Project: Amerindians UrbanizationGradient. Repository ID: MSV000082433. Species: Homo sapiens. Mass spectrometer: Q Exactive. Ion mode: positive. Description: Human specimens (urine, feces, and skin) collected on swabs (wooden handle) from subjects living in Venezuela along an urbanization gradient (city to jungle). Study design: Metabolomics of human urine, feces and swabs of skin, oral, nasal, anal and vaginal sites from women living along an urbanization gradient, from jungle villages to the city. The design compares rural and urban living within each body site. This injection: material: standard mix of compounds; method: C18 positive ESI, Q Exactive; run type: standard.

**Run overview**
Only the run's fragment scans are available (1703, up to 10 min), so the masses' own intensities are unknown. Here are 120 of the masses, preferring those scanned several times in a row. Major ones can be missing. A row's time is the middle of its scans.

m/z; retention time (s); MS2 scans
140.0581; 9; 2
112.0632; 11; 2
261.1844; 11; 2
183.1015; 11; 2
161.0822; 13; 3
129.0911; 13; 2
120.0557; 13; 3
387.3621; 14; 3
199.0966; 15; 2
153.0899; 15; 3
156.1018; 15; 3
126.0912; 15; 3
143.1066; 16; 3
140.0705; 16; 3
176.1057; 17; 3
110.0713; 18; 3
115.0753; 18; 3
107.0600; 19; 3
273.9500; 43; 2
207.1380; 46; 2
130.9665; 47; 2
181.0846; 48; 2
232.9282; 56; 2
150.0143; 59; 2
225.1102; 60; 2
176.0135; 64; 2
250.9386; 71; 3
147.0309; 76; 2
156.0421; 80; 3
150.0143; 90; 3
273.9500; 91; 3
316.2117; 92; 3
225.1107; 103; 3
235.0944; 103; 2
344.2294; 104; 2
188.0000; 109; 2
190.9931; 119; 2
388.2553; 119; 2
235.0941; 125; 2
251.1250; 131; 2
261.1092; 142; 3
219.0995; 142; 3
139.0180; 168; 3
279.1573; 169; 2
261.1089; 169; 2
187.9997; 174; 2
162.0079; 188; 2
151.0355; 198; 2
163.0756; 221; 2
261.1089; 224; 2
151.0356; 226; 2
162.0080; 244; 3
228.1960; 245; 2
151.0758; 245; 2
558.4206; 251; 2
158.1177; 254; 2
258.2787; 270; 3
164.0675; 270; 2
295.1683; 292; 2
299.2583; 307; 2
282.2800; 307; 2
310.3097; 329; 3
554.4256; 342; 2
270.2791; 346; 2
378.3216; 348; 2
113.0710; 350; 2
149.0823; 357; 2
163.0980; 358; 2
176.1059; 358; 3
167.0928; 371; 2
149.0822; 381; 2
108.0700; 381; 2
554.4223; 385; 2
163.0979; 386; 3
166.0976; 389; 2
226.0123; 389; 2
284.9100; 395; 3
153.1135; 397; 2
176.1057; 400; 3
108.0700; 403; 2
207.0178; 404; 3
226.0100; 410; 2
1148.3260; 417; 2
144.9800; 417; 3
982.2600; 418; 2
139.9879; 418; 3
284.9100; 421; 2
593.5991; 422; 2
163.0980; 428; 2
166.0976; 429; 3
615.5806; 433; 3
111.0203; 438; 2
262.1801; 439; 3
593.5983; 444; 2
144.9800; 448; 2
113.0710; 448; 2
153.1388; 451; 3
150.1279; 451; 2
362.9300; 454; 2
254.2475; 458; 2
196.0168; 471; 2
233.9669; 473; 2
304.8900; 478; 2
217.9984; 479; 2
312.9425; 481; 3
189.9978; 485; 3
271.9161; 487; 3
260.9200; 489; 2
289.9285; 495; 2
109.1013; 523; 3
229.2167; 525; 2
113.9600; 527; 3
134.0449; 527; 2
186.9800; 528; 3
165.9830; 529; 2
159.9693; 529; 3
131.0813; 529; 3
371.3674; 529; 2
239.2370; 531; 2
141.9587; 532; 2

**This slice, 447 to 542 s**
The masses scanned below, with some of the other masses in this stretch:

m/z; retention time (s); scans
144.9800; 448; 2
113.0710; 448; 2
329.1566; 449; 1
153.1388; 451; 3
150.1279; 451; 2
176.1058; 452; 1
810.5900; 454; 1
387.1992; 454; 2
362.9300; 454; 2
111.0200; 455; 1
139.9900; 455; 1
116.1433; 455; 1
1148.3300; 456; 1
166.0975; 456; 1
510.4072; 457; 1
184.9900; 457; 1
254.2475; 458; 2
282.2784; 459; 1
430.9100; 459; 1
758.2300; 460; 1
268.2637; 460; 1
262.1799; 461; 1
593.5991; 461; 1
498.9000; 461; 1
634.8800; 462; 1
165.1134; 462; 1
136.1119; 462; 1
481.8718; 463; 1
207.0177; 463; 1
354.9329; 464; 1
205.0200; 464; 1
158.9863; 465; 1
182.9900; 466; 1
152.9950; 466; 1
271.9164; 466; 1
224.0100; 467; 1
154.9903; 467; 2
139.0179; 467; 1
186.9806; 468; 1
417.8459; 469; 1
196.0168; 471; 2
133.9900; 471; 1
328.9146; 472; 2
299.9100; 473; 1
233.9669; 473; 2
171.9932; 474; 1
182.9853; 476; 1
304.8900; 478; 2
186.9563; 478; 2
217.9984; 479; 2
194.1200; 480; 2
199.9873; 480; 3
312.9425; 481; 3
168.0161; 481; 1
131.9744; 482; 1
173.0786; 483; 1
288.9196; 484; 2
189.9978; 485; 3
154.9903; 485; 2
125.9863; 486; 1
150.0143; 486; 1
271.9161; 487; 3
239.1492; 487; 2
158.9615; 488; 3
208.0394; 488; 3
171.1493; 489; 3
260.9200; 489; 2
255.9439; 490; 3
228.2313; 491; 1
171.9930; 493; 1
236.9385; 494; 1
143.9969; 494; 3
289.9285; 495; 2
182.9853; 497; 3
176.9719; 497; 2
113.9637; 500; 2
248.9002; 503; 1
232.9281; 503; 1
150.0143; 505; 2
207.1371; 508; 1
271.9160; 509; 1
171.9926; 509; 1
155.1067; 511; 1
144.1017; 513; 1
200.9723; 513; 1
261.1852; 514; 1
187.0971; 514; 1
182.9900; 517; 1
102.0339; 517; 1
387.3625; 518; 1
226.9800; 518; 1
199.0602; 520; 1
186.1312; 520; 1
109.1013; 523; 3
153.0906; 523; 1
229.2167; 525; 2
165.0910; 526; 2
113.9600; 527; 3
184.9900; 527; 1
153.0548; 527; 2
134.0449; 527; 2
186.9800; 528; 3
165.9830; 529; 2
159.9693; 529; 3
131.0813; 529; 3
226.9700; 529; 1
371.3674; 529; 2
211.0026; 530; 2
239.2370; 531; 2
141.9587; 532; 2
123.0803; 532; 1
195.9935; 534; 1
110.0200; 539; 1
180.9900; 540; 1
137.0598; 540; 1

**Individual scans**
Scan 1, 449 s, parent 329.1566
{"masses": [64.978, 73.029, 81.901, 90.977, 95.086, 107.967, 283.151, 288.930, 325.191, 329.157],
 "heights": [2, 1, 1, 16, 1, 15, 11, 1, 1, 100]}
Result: Best ion formula, uncertain: C14H26NaO7+. Another ion of the same compound would help confirm this.

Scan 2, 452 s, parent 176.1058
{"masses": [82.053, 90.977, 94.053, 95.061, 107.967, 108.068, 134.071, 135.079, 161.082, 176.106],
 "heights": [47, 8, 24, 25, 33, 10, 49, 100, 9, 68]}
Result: Low-mass fragments fit 161.082 C8H9N4+, 134.071 C7H8N3+.

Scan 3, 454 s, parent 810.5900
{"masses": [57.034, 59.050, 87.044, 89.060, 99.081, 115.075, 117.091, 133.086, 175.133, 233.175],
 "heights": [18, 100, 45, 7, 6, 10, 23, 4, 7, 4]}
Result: Best ion formula, uncertain: C44H84NNaO8P+. The selected precursor is its M+2 isotope peak.

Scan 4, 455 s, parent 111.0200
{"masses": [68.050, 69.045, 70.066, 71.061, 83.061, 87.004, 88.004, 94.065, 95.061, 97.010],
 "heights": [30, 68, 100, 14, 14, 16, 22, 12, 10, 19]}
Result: Unassigned.

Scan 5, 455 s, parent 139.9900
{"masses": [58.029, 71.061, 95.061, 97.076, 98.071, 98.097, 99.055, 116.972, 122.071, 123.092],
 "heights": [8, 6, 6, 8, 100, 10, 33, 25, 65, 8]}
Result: Reads as inorganic or metal-containing ion. This scan alone may not settle the call.

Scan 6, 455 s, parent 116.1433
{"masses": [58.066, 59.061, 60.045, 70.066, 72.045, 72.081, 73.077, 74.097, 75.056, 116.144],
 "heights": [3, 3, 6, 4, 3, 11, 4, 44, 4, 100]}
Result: Best ion formula, uncertain: C7H18N+. Class: Organonitrogen compounds.
Peak formulas, by exact mass: 116.144 C7H18N+ (precursor); 74.097 C4H12N+ loss of C3H6; 72.081 C4H10N+ loss of C3H8; 58.066 C3H8N+ loss of C4H10

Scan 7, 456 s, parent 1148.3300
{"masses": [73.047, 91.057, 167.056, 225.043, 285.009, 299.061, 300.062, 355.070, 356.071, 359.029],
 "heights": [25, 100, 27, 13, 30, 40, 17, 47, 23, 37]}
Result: Reads as siloxane background ion.

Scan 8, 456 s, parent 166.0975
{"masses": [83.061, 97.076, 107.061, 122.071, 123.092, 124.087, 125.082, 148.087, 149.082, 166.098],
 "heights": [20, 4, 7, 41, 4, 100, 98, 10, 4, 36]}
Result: Likely formula C8H11N3O ([M+H]+, ion C8H12N3O+).
Ranked candidates for C8H11N3O [M+H]+: N-[(2-methylpyrimidin-4-yl)methyl]acetamide, CC(=O)NCc1ccnc(C)n1: 0.05; CC(=O)Cc1cnc(C)nc1N (in silico): 0.05; Cc1ncc(CCC=O)c(N)n1 (in silico): 0.03; other: 0.87
Peak formulas, by exact mass: 166.098 C8H12N3O+ (precursor); 148.087 C8H10N3+ loss of H2O; 124.087 C6H10N3+ loss of C2H2O; 122.071 C6H8N3+ loss of C2H4O; 107.061 C6H7N2+ loss of C2H5NO; 83.061 C4H7N2+ loss of C4H5NO

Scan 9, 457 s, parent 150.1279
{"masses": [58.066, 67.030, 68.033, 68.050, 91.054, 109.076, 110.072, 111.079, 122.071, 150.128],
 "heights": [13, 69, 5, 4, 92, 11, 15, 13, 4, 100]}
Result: Ion formula C10H16N+; adduct and structure open.

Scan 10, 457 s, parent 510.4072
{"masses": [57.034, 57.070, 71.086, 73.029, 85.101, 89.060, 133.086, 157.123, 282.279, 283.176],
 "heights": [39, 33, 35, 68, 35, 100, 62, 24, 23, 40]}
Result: Low-mass fragments fit 157.123 C9H17O2+, 133.086 C6H13O3+, 89.060 C4H9O2+, 85.101 C6H13+, 73.029 C3H5O2+, 71.086 C5H11+, 57.070 C4H9+, 57.034 C3H5O+. Often a marker: 133.086 (polyethylene glycol unit), 89.060 (polyethylene glycol unit); isomers are possible.

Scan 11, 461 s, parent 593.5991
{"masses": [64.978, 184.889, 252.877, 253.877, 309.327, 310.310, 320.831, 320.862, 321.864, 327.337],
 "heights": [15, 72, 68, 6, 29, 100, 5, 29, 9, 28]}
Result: Likely formula C38H76N2O2 ([M+H]+, ion C38H77N2O2+). Some main peaks are unassigned, so the spectrum may be mixed.

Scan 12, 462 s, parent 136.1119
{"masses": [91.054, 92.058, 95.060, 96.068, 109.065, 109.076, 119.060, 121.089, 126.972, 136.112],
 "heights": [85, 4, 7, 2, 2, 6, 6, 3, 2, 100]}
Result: Ion formula C9H14N+; adduct and structure open.
Peak formulas, by exact mass: 136.112 C9H14N+ (precursor); 91.054 C7H7+ loss of C2H7N

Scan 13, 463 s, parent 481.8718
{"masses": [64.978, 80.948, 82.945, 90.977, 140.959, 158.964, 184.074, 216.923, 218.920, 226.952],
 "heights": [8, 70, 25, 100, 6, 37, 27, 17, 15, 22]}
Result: Reads as inorganic or metal-containing ion.

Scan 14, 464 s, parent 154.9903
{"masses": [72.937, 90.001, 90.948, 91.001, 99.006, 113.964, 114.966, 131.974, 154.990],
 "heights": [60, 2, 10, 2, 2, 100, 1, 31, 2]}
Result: Reads as inorganic or metal-containing ion.

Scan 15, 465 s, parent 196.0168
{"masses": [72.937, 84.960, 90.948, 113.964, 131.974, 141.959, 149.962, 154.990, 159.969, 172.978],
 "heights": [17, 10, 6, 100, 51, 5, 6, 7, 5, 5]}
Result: Reads as inorganic or metal-containing ion.

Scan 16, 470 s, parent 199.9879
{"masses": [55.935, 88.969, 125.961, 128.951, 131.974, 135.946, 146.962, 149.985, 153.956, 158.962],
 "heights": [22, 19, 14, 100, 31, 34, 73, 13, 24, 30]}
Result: Reads as inorganic or metal-containing ion.

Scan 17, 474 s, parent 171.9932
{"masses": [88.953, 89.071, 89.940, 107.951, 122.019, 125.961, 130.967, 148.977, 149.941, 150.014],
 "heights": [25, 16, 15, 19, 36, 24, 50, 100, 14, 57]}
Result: Reads as inorganic or metal-containing ion.

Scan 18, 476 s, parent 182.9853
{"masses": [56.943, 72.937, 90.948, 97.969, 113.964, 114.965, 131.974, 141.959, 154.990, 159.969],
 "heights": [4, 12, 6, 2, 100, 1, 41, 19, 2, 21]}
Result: Reads as inorganic or metal-containing ion.

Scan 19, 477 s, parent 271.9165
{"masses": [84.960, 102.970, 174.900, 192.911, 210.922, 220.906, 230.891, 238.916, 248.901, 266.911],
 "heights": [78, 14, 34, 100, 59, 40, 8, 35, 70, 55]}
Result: Reads as inorganic or metal-containing ion.

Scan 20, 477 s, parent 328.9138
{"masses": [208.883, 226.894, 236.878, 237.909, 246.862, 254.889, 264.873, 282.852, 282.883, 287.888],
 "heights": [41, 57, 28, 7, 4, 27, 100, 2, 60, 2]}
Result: Reads as inorganic or metal-containing ion.

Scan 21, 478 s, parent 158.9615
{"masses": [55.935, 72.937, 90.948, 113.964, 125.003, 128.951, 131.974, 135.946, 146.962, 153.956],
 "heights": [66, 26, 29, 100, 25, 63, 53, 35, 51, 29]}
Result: Reads as salt cluster ion.

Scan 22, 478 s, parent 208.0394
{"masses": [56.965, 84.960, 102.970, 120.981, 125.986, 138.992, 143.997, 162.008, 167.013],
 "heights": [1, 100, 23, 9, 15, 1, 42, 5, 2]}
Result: Reads as calcium adduct ion (CaC7H10N3O2+).

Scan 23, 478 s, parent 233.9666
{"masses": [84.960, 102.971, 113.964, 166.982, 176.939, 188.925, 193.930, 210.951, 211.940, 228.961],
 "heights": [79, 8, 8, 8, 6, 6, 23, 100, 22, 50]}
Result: Reads as inorganic or metal-containing ion.

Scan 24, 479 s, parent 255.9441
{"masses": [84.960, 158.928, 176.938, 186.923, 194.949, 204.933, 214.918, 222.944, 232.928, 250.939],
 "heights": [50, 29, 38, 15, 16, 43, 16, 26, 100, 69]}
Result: Reads as inorganic or metal-containing ion.

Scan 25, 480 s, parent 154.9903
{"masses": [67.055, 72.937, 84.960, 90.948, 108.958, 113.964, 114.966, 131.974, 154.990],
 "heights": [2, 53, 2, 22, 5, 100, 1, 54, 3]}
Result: Reads as inorganic or metal-containing ion.

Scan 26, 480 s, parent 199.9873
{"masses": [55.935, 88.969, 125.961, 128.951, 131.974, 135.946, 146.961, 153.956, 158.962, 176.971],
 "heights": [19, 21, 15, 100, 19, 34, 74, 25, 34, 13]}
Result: Reads as inorganic or metal-containing ion.

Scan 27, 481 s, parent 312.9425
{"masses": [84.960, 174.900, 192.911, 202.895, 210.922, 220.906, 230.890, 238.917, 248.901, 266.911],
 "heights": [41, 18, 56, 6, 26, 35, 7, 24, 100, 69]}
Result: Reads as inorganic or metal-containing ion.

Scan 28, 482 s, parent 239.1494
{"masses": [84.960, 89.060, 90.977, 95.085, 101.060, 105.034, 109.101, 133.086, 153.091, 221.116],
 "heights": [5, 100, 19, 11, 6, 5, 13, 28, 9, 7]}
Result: [M+H]+ of C10H22O6, probably pentaethylene glycol, OCCOCCOCCOCCOCCO.
Ranked candidates for C10H22O6 [M+H]+: pentaethylene glycol, OCCOCCOCCOCCOCCO: 0.86; other: 0.14
Peak formulas, by exact mass: 153.091 C9H13O2+; 133.086 C6H13O3+ loss of C4H10O3; 109.101 C8H13+; 105.034 C7H5O+; 101.060 C5H9O2+; 95.085 C7H11+; 89.060 C4H9O2+ loss of C6H14O4

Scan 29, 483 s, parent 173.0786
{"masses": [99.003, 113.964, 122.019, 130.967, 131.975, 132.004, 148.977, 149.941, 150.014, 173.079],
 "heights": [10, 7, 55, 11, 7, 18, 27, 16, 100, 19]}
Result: Best ion formula, uncertain: C6H14NaO4+. This spectrum alone may not be enough to confirm it. Some main peaks are unassigned, so the spectrum may be mixed.

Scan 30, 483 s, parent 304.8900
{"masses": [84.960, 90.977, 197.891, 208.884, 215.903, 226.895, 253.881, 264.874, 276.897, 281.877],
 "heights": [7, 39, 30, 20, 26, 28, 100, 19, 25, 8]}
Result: Reads as inorganic or metal-containing ion.

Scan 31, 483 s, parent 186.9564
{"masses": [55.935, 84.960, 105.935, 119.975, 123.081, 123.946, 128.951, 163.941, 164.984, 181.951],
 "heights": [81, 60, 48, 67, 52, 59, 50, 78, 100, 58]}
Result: Reads as inorganic or metal-containing ion. This scan alone may not settle the call.

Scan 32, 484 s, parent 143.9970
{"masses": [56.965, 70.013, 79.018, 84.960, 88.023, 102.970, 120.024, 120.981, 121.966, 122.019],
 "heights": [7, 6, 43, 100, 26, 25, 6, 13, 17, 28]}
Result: Reads as inorganic or metal-containing ion. This scan alone may not settle the call.

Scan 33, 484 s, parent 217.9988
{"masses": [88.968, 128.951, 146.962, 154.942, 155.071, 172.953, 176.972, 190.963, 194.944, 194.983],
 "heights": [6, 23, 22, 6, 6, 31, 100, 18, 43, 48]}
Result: Reads as inorganic or metal-containing ion.

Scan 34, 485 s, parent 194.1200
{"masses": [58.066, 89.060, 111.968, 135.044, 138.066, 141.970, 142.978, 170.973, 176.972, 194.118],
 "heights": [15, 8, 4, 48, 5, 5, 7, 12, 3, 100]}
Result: Likely formula C11H15NO2 ([M+H]+, ion C11H16NO2+).
Ranked candidates for C11H15NO2 [M+H]+: Butyl 4-aminobenzoate, CCCCOC(=O)c1ccc(N)cc1: 0.20; pentyl pyridine-4-carboxylate, CCCCCOC(=O)c1ccncc1: 0.04; other: 0.76
Peak formulas, by exact mass: 194.118 C11H16NO2+ (precursor); 135.044 C8H7O2+ loss of C3H9N; 58.066 C3H8N+ loss of C8H8O2

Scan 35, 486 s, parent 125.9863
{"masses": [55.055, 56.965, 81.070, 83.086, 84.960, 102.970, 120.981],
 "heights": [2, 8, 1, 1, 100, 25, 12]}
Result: Reads as calcium adduct ion (CaC3H4NO2+).

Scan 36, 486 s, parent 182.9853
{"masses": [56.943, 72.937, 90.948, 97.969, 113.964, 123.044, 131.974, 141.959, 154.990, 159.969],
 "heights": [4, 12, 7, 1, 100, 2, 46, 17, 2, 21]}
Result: Reads as inorganic or metal-containing ion.

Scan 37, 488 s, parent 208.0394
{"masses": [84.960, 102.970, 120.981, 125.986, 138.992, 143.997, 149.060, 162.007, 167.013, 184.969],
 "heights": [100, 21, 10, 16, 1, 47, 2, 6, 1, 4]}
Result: Reads as calcium adduct ion (CaC7H10N3O2+).

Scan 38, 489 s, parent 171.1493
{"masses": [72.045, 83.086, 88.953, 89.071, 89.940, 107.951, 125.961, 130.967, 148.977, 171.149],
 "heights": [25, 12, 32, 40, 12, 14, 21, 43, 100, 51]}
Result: Best ion formula, uncertain: C9H19N2O+. Some main peaks are unassigned, so the spectrum may be mixed.

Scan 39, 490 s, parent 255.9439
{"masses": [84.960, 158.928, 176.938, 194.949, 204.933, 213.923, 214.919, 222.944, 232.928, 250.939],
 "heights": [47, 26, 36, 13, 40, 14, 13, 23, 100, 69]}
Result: Reads as inorganic or metal-containing ion.

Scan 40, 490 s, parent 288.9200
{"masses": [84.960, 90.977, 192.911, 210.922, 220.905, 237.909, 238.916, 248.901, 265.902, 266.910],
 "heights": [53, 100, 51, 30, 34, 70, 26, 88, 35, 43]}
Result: Reads as inorganic or metal-containing ion.

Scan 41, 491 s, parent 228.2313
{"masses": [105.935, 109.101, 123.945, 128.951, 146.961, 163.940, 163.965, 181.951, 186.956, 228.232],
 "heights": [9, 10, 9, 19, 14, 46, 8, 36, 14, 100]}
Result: Reads as inorganic or metal-containing ion.

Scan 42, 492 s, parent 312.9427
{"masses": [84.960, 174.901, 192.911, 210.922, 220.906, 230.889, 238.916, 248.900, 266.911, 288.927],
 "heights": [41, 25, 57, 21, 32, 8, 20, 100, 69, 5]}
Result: Reads as inorganic or metal-containing ion.

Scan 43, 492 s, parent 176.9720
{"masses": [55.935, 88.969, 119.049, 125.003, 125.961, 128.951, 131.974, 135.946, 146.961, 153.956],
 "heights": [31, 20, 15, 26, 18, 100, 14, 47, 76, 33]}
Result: Reads as inorganic or metal-containing ion.

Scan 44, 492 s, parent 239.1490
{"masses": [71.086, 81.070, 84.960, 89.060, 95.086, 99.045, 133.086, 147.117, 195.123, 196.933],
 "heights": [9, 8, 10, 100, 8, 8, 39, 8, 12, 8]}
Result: Tentatively pentaethylene glycol, OCCOCCOCCOCCOCCO (C10H22O6, [M+H]+).
Ranked candidates for C10H22O6 [M+H]+: pentaethylene glycol, OCCOCCOCCOCCOCCO: 0.56; other: 0.44
Peak formulas, by exact mass: 195.123 C8H19O5+ loss of C2H4O; 133.086 C6H13O3+ loss of C4H10O3; 99.045 C5H7O2+; 95.086 C7H11+; 89.060 C4H9O2+ loss of C6H14O4; 81.070 C6H9+; 71.086 C5H11+ loss of C5H12O6

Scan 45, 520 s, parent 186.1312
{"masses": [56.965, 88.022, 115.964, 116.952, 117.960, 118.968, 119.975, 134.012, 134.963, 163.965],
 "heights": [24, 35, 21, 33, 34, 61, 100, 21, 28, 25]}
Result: No annotation.

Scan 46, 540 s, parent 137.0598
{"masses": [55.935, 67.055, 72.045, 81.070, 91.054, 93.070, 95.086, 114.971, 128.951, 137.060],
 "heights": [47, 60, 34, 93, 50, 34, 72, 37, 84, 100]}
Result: Ion formula C8H9O2+; adduct and structure open.

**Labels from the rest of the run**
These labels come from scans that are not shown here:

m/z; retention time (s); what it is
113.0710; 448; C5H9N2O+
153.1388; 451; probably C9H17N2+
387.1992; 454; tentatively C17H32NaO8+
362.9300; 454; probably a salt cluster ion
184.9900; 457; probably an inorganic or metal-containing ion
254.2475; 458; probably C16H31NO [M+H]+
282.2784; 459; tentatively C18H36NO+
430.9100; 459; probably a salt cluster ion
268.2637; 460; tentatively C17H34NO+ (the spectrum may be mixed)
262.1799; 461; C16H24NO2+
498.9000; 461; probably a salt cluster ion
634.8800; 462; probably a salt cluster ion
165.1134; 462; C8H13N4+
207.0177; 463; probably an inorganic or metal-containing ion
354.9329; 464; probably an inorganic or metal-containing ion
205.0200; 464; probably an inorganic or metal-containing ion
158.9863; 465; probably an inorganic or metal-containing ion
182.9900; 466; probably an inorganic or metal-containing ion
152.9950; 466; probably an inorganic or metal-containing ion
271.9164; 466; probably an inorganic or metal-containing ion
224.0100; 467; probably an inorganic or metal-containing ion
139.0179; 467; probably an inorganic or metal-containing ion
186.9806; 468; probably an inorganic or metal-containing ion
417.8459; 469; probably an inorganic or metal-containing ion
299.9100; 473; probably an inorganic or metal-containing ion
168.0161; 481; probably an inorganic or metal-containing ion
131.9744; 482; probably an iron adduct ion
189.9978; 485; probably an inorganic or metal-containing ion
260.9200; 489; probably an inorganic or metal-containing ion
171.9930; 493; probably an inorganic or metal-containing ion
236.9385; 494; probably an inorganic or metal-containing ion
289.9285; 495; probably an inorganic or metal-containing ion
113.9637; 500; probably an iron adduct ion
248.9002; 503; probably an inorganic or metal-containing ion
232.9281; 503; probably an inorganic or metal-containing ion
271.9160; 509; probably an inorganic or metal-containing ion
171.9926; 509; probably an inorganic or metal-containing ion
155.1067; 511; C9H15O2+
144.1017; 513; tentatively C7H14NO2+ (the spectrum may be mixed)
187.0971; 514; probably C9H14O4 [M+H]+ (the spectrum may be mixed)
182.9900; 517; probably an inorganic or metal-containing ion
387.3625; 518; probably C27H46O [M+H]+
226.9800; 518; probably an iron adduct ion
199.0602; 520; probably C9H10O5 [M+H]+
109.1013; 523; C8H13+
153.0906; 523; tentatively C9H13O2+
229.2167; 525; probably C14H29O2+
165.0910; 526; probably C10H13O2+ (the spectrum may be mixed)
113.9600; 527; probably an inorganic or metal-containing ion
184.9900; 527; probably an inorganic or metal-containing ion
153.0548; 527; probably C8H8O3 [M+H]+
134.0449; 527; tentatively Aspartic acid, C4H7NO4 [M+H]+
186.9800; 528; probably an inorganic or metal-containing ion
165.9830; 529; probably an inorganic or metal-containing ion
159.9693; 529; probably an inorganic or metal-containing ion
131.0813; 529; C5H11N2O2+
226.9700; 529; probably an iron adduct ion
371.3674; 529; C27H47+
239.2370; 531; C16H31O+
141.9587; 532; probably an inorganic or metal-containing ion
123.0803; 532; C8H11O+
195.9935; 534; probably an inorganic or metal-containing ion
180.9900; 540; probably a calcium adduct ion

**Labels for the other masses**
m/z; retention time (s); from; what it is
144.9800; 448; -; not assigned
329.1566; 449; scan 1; tentatively C14H26NaO7+
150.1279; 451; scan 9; probably C10H16N+
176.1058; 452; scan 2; not assigned
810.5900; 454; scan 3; perhaps an isotope peak of C44H84NNaO8P+
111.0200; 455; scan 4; not assigned
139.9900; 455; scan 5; probably an inorganic or metal-containing ion
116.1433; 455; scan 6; tentatively C7H18N+
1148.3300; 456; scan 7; probably a siloxane background ion
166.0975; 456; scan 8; probably C8H11N3O [M+H]+
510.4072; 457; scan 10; not assigned
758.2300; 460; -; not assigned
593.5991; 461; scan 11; probably C38H76N2O2 [M+H]+ (the spectrum may be mixed)
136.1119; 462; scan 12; C9H14N+
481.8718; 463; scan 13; probably an inorganic or metal-containing ion
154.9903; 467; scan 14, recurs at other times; probably an inorganic or metal-containing ion (perhaps background, or a peak's tail)
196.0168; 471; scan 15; probably an inorganic or metal-containing ion
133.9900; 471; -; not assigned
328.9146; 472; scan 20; probably an inorganic or metal-containing ion
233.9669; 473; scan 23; probably an inorganic or metal-containing ion
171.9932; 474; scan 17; probably an inorganic or metal-containing ion
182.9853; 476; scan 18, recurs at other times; probably an inorganic or metal-containing ion (perhaps background, or a peak's tail)
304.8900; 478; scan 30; probably an inorganic or metal-containing ion
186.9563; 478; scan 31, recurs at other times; probably an inorganic or metal-containing ion (perhaps background, or a peak's tail)
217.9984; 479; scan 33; probably an inorganic or metal-containing ion
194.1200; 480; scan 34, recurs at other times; probably C11H15NO2 [M+H]+ (perhaps background, or a peak's tail)
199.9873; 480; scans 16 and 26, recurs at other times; probably an inorganic or metal-containing ion (perhaps background, or a peak's tail)
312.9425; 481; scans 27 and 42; probably an inorganic or metal-containing ion
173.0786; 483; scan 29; tentatively C6H14NaO4+ (the spectrum may be mixed)
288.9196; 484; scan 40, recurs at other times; probably an inorganic or metal-containing ion (perhaps background, or a peak's tail)
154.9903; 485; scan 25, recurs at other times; probably an inorganic or metal-containing ion (perhaps background, or a peak's tail)
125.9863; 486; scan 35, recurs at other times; probably a calcium adduct ion (perhaps background, or a peak's tail)
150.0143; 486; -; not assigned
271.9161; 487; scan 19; probably an inorganic or metal-containing ion
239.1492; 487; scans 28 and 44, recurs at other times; likely pentaethylene glycol, C10H22O6 [M+H]+, usually a lab contaminant (perhaps background, or a peak's tail)
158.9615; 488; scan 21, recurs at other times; probably a salt cluster ion (perhaps background, or a peak's tail)
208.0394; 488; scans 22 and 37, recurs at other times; probably a calcium adduct ion (perhaps background, or a peak's tail)
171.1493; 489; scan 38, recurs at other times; tentatively C9H19N2O+ (the spectrum may be mixed) (perhaps background, or a peak's tail)
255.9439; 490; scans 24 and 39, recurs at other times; probably an inorganic or metal-containing ion (perhaps background, or a peak's tail)
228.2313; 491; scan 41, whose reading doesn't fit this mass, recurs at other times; not assigned (perhaps background, or a peak's tail)
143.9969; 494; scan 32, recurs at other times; probably an inorganic or metal-containing ion (perhaps background, or a peak's tail)
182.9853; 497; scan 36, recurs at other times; probably an inorganic or metal-containing ion (perhaps background, or a peak's tail)
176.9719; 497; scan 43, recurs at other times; probably an inorganic or metal-containing ion (perhaps background, or a peak's tail)
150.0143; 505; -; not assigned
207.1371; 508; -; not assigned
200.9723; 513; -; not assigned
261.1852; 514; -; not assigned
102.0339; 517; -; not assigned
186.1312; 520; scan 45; not assigned
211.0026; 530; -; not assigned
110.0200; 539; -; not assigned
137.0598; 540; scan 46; probably C8H9O2+